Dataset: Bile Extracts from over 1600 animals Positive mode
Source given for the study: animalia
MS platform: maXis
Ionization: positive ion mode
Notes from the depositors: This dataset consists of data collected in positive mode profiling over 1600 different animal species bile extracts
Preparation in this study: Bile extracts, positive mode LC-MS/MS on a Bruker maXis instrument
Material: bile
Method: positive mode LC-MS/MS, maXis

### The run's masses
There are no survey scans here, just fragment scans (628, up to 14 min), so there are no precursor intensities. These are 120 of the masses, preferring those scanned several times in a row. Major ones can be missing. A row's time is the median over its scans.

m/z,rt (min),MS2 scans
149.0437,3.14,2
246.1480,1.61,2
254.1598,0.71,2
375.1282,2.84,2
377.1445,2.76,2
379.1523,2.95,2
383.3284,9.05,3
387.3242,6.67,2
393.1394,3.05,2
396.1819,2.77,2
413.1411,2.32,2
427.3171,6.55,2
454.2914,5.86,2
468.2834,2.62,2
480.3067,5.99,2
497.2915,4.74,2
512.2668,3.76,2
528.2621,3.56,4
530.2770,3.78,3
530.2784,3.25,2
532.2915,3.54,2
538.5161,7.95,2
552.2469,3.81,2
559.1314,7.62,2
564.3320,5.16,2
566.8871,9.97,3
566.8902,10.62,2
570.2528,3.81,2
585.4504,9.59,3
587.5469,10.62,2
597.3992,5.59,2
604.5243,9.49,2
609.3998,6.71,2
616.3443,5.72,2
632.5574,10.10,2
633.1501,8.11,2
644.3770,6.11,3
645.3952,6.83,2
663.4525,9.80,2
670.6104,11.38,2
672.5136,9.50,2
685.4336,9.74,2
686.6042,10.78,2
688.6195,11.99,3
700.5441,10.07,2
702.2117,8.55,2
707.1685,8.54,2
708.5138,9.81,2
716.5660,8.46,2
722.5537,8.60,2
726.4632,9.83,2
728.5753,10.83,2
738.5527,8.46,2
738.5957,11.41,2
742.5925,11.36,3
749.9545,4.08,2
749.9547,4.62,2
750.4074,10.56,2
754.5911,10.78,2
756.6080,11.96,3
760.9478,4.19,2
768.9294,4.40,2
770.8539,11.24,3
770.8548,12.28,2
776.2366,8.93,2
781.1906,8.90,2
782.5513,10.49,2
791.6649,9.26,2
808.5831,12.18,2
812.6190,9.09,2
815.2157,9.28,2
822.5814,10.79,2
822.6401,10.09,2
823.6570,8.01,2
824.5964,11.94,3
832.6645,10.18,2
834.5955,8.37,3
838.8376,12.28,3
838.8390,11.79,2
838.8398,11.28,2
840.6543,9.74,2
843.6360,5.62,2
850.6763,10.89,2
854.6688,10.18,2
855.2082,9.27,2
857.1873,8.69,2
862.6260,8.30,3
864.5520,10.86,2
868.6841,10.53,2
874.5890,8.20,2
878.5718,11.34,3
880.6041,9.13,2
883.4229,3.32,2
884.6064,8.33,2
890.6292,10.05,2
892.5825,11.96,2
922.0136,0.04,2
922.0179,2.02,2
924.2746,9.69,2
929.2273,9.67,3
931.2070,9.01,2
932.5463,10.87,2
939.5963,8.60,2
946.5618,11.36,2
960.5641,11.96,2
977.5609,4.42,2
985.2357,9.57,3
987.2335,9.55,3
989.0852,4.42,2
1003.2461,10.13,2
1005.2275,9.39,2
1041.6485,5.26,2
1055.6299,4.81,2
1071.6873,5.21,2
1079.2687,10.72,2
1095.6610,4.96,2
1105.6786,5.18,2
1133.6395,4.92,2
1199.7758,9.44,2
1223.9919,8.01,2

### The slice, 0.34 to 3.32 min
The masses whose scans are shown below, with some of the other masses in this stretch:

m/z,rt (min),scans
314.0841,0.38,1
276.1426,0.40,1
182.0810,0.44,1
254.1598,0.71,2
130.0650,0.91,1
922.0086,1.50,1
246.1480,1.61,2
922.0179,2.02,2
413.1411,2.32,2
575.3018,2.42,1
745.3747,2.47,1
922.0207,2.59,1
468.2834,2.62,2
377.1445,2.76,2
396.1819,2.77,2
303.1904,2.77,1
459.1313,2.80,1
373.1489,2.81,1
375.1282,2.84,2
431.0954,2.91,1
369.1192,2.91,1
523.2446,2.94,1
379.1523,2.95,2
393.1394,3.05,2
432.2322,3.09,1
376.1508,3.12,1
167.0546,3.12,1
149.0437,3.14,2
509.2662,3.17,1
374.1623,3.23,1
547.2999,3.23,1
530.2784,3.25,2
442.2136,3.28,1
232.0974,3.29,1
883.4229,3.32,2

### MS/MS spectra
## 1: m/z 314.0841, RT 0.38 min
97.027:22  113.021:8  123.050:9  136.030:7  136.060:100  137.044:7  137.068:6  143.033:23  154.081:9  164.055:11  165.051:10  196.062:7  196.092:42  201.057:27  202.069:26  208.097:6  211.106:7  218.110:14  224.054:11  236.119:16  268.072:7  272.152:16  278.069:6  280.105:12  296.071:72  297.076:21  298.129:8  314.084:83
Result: Best ion formula, uncertain: C11H17NNaO8+. A better scan would help confirm this.
Fragment ions:
  m/z 97.027 C5H5O2+
  m/z 113.021 C3H6NaO3+
  m/z 136.060 C4H10NO4+
  m/z 137.044 C4H9O5+
  m/z 143.033 C6H7O4+
  m/z 164.055 C5H10NO5+
  m/z 165.051 C7H10NaO3+
  m/z 196.092 C8H15NNaO3+
  m/z 224.054 C10H10NO5+
  m/z 296.071 C11H15NNaO7+
  m/z 314.084 precursor

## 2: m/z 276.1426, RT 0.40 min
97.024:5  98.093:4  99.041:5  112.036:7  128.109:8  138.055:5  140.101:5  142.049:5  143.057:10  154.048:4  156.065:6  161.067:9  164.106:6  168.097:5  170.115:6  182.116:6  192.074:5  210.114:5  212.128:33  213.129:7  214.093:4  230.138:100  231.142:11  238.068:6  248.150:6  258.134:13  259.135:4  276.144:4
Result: Ion formula C12H22NO6+; adduct and structure open. Class: Carboxylic acids and derivatives.
Fragment ions:
  m/z 138.055 C7H8NO2+
  m/z 142.049 C6H8NO3+
  m/z 156.065 C7H10NO3+
  m/z 164.106 C10H14NO+
  m/z 182.116 C10H16NO2+
  m/z 212.128 C11H18NO3+
  m/z 230.138 C11H20NO4+
  m/z 248.150 C11H22NO5+
  m/z 258.134 C12H20NO5+
  m/z 276.144 precursor

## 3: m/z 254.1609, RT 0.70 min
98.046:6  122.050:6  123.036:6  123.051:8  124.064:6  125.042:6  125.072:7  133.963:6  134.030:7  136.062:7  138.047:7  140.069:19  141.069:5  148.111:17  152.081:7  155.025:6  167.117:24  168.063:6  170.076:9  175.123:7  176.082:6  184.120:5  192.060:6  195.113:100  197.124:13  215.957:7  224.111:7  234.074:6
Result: [M+H]+ of C11H19N5O2; a weak lead is Verpacamide A, NC(N)=NCCCC1NC(=O)C2CCCN2C1=O or something close to it. A better scan would help confirm this.
Fragment ions:
  m/z 136.062 C5H6N5+
  m/z 140.069 C7H10NO2+
  m/z 152.081 C7H10N3O+
  m/z 167.117 C9H15N2O+
  m/z 176.082 C9H10N3O+
  m/z 195.113 C10H15N2O2+

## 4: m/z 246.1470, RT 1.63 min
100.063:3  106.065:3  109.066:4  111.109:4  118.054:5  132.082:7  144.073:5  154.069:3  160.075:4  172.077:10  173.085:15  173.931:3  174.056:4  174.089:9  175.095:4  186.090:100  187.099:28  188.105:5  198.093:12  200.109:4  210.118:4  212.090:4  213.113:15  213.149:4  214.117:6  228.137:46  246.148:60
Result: Best ion formula, uncertain: C15H20NO2+. Class: Quinolines and derivatives.
Fragment ions:
  m/z 109.066 C7H9O+
  m/z 186.090 C12H12NO+
  m/z 228.137 C15H18NO+
  m/z 246.148 precursor

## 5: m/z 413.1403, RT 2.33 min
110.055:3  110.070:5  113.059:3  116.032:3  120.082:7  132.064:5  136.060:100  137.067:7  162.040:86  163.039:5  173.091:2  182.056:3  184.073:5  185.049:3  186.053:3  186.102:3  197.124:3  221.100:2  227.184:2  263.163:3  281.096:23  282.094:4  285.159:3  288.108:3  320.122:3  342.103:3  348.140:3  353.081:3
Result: [M+H]+ of C15H20N6O8, probably N6-Threonylcarbamoyladenosine, CC(O)C(NC(=O)Nc1ncnc2c1ncn2C1OC(CO)C(O)C1O)C(=O)O. Class: Purine nucleosides.
Chance of each structure for C15H20N6O8 [M+H]+:
  N6-Threonylcarbamoyladenosine, CC(O)C(NC(=O)Nc1ncnc2c1ncn2C1OC(CO)C(O)C1O)C(=O)O: 0.72
  something else: 0.28
Fragment ions:
  m/z 110.070 C5H8N3+
  m/z 132.064 C5H10NO3+
  m/z 163.039 C9H7O3+
  m/z 282.094 C8H16N3O8+

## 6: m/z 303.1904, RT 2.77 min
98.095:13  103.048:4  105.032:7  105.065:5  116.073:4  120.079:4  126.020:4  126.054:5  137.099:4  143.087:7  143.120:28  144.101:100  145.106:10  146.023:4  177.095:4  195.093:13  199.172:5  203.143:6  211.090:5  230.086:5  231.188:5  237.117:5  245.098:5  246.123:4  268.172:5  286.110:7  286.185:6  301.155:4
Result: Best ion formula, uncertain: C14H27N2O5+.
Fragment ions:
  m/z 98.095 C6H12N+
  m/z 105.032 C7H5O+
  m/z 105.065 C3H9N2O2+
  m/z 126.054 C6H8NO2+
  m/z 144.101 C7H14NO2+

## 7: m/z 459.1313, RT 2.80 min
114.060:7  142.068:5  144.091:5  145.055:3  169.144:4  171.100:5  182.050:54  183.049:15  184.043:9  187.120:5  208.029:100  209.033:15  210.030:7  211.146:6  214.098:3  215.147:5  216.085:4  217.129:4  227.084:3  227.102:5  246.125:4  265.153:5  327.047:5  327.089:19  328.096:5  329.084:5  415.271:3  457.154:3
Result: Best ion formula, uncertain: C16H23N6O8S+. A better scan would help confirm this.
Chance of each structure for C16H22N6O8S [M+H]+:
  CSc1nc(NC(=O)NC(C(=O)O)C(C)O)c2ncn(C3OC(CO)C(O)C3O)c2n1: 0.39
  something else: 0.61
Fragment ions:
  m/z 142.068 C7H12NS+
  m/z 171.100 C9H15O3+
  m/z 183.049 C5H11O7+
  m/z 184.043 C8H10NO2S+
  m/z 265.153 C14H21N2O3+

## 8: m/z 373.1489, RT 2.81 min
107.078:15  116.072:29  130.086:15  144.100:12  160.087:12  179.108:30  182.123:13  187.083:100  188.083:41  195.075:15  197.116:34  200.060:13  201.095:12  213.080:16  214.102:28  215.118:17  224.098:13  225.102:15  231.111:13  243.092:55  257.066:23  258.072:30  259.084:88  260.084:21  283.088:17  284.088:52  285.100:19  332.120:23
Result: Best ion formula, uncertain: C17H25O9+. A better scan would help confirm this. Much of the strong signal is not assigned to this ion.

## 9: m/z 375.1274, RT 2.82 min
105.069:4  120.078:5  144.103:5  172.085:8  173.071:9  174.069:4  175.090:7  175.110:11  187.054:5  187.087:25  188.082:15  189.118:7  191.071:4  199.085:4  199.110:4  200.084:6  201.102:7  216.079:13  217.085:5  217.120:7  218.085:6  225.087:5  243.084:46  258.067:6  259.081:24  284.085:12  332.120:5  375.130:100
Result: Best ion formula, uncertain: C17H19N4O6+. A better scan would help confirm this.
Chance of each structure for C17H18N4O6 [M+H]+:
  Vitamin B2 aldehyde, Cc1cc2nc3c(=O)[nH]c(=O)nc-3n(CC(O)C(O)C(O)C=O)c2cc1C: 0.17
  1-(a-ribofuranosyl)-lumichrome, Cc1cc2nc3c(=O)[nH]c(=O)n(C4OC(CO)C(O)C4O)c3nc2cc1C: 0.11
  Cc1cc2nc3c(=O)[nH]c(=O)nc-3n(CC3OC(O)C(O)C3O)c2cc1C: 0.04
  something else: 0.68
Fragment ions:
  m/z 105.069 C8H9+
  m/z 172.085 C10H10N3+
  m/z 173.071 C10H9N2O+
  m/z 175.110 C12H15O+
  m/z 187.087 C11H11N2O+
  m/z 188.082 C10H10N3O+
  m/z 191.071 C11H11O3+
  m/z 199.085 C12H11N2O+
  m/z 199.110 C14H15O+
  m/z 201.102 C12H13N2O+
  m/z 216.079 C16H10N+
  m/z 225.087 C10H13N2O4+
  m/z 243.084 C11H15O6+
  m/z 259.081 C12H11N4O3+
  m/z 284.085 C11H14N3O6+
  m/z 332.120 C16H18N3O5+
  m/z 375.130 precursor

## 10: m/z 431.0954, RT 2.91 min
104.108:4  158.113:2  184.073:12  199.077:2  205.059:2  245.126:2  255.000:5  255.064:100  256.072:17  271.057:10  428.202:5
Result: Likely formula C21H18O10 ([M+H]+, ion C21H19O10+). Class: Isoflavonoids.
Chance of each structure for C21H18O10 [M+H]+:
  daidzein-7-o-glucuronide, O=C(O)C1OC(Oc2ccc3c(=O)c(-c4ccc(O)cc4)coc3c2)C(O)C(O)C1O: 0.49
  Daidzein 4'-O-glucuronide, O=C(O)C1OC(Oc2ccc(-c3coc4cc(O)ccc4c3=O)cc2)C(O)C(O)C1O: 0.06
  something else: 0.45
Fragment ions:
  m/z 255.064 C15H11O4+
  m/z 271.057 C15H11O5+

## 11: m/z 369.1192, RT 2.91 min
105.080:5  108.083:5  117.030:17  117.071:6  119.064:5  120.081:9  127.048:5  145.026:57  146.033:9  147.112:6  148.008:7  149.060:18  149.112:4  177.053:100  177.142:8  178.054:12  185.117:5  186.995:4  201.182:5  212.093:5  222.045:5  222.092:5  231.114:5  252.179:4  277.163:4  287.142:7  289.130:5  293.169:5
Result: Small ions: 147.112 C6H15N2O2+, 120.081 C8H10N+. Formula: undetermined. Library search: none.

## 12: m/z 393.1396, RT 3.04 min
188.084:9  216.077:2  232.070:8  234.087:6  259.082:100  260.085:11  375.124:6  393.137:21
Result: Likely formula C17H20N4O7 ([M+H]+, ion C17H21N4O7+). Class: Pteridines and derivatives.
Chance of each structure for C17H20N4O7 [M+H]+:
  Cc1cc2nc3c(=O)[nH]c(=O)nc-3n(CC(O)C(O)C(O)CO)c2cc1CO: 0.17
  Riboflavol, Cc1cc2nc3c(=O)n(O)c(=O)nc-3n(CC(O)C(O)C(O)CO)c2cc1C: 0.10
  Cc1cc2c(nc3c(=O)[nH]c(=O)nc-3n2CC(O)C(O)C(O)CO)c(O)c1C (in silico): 0.06
  Cc1cc2nc3c(=O)[nH]c(=O)nc-3n(CC(O)C(O)C(O)CO)c2c(O)c1C (in silico): 0.04
  something else: 0.63
Fragment ions:
  m/z 232.070 C11H10N3O3+
  m/z 234.087 C11H12N3O3+
  m/z 393.137 precursor

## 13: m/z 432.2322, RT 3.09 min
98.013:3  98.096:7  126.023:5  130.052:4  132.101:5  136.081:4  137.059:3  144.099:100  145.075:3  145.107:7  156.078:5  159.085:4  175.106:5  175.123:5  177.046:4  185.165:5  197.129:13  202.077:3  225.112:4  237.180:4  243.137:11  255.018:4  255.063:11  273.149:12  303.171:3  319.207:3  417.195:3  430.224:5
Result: Small ions: 145.107 C5H13N4O+, 98.096 C6H12N+. Formula: undetermined. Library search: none.

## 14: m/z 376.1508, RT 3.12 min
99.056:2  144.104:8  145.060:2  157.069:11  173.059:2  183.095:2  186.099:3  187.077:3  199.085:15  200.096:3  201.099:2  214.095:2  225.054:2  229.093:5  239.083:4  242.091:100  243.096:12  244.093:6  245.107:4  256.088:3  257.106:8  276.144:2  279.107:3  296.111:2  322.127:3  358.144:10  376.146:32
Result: Likely formula C18H21N3O6 ([M+H]+, ion C18H22N3O6+).
Chance of each structure for C18H21N3O6 [M+H]+:
  Cc1cc2cc3c(=O)[nH]c(=O)nc-3n(CC(O)C(O)C(O)CO)c2cc1C: 0.44
  Cc1cc2nc3c(=O)[nH]c(=O)cc-3n(CC(O)C(O)C(O)CO)c2cc1C: 0.16
  something else: 0.40
Fragment ions:
  m/z 199.085 C12H11N2O+
  m/z 242.091 C13H12N3O2+
  m/z 245.107 C17H13N2+
  m/z 376.146 precursor

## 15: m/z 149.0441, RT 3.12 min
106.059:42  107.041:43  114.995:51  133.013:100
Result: Best ion formula, uncertain: C5H9O5+. Much of the strong signal is not assigned to this ion.

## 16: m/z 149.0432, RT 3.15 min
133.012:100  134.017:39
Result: Best ion formula, uncertain: C5H9O5+. A better scan would help confirm this.
Fragment ions:
  m/z 133.012 C4H5O5+

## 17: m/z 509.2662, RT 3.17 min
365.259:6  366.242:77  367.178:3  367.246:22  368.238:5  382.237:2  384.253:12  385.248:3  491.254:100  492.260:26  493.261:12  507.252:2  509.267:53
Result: Neutral losses: H2O to 491.254. Ranked ion formulas (unconfirmed): C26H41N2O6S+, score 0.39; C29H37N2O6+, score 0.24. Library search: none.

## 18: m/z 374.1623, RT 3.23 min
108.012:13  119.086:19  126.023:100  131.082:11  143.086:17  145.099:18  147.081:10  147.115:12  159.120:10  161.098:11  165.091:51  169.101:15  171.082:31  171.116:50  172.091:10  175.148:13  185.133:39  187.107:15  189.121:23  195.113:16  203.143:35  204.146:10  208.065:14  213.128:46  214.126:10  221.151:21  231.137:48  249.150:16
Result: Likely formula C17H27NO6S ([M+H]+, ion C17H28NO6S+).
Fragment ions:
  m/z 108.012 C2H6NO2S+
  m/z 119.086 C9H11+
  m/z 126.023 C2H8NO3S+
  m/z 143.086 C11H11+
  m/z 147.115 C11H15+
  m/z 159.120 C9H19S+
  m/z 161.098 C8H17OS+
  m/z 165.091 C10H13O2+
  m/z 169.101 C13H13+
  m/z 171.082 C9H15OS+
  m/z 171.116 C13H15+
  m/z 175.148 C13H19+
  m/z 185.133 C14H17+
  m/z 203.143 C14H19O+
  m/z 208.065 C7H14NO4S+
  m/z 213.128 C15H17O+
  m/z 214.126 C11H20NOS+
  m/z 221.151 C14H21O2+
  m/z 231.137 C15H19O2+
  m/z 249.150 C12H25O3S+

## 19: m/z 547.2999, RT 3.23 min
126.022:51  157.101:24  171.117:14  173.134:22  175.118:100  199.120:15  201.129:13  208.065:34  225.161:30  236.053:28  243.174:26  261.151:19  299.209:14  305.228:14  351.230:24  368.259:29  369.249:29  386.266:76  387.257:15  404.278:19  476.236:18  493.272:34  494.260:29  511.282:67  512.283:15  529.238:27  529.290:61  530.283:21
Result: Neutral losses: H2O to 529.290. Ranked ion formulas (unconfirmed): C29H43N2O8+, score 0.67; C26H47N2O8S+, score 0.11. The first would be C29H42N2O8 as [M+H]+. If C29H43N2O8+: peaks explained: 529.290 C29H41N2O7+, 511.282 C29H39N2O6+, 493.272 C29H37N2O5+, 404.278 C24H38NO4+, 386.266 C24H36NO3+, 368.259 C24H34NO2+, 351.230 C24H31O2+, 299.209 C19H27N2O+, 243.174 C17H23O+, 236.053 C11H10NO5+, 225.161 C12H21N2O2+, 171.117 C13H15+, 157.101 C12H13+. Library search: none.

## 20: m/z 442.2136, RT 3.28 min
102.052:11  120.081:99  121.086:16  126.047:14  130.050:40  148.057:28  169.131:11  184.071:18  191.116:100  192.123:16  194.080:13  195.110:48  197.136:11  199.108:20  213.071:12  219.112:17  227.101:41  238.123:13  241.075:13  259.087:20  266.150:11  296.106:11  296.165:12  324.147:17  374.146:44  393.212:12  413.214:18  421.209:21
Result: Small ions: 130.050 C5H8NO3+, 120.081 C8H10N+. Possible markers: 120.081 (phenylalanine immonium). Formula: undetermined. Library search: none.

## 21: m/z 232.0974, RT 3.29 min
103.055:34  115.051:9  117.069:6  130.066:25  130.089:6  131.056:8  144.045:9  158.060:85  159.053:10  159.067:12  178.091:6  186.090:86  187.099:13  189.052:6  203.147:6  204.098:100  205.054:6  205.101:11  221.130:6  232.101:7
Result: Likely formula C13H13NO3 ([M+H]+, ion C13H14NO3+). Class: Quinolines and derivatives.
Fragment ions:
  m/z 103.055 C8H7+
  m/z 117.069 C9H9+
  m/z 130.066 C9H8N+
  m/z 144.045 C9H6NO+
  m/z 158.060 C10H8NO+
  m/z 186.090 C12H12NO+

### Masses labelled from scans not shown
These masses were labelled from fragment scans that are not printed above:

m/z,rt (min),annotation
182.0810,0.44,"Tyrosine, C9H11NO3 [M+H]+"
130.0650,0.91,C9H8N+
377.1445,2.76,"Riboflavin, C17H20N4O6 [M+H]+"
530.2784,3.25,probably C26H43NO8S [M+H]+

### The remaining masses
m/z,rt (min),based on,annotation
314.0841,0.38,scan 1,tentatively C11H17NNaO8+
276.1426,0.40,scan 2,C12H22NO6+
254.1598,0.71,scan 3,"tentatively Verpacamide A or an isomer, C11H19N5O2 [M+H]+"
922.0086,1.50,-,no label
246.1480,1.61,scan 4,tentatively C15H20NO2+
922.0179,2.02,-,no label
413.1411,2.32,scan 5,"likely N6-Threonylcarbamoyladenosine, C15H20N6O8 [M+H]+"
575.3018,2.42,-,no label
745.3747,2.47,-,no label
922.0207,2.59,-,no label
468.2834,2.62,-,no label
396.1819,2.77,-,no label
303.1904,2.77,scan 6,tentatively C14H27N2O5+
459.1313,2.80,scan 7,tentatively C16H23N6O8S+
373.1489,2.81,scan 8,tentatively C17H25O9+ (the spectrum may be mixed)
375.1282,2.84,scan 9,tentatively C17H19N4O6+
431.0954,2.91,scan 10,probably C21H18O10 [M+H]+
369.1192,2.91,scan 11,no label
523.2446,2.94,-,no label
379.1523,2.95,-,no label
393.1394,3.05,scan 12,probably C17H20N4O7 [M+H]+
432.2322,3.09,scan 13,no label
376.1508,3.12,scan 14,probably C18H21N3O6 [M+H]+
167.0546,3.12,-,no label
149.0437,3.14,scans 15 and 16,tentatively C5H9O5+ (the spectrum may be mixed)
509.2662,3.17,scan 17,no label
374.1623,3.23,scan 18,probably C17H27NO6S [M+H]+
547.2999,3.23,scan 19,no label
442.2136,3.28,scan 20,no label
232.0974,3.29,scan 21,probably C13H13NO3 [M+H]+
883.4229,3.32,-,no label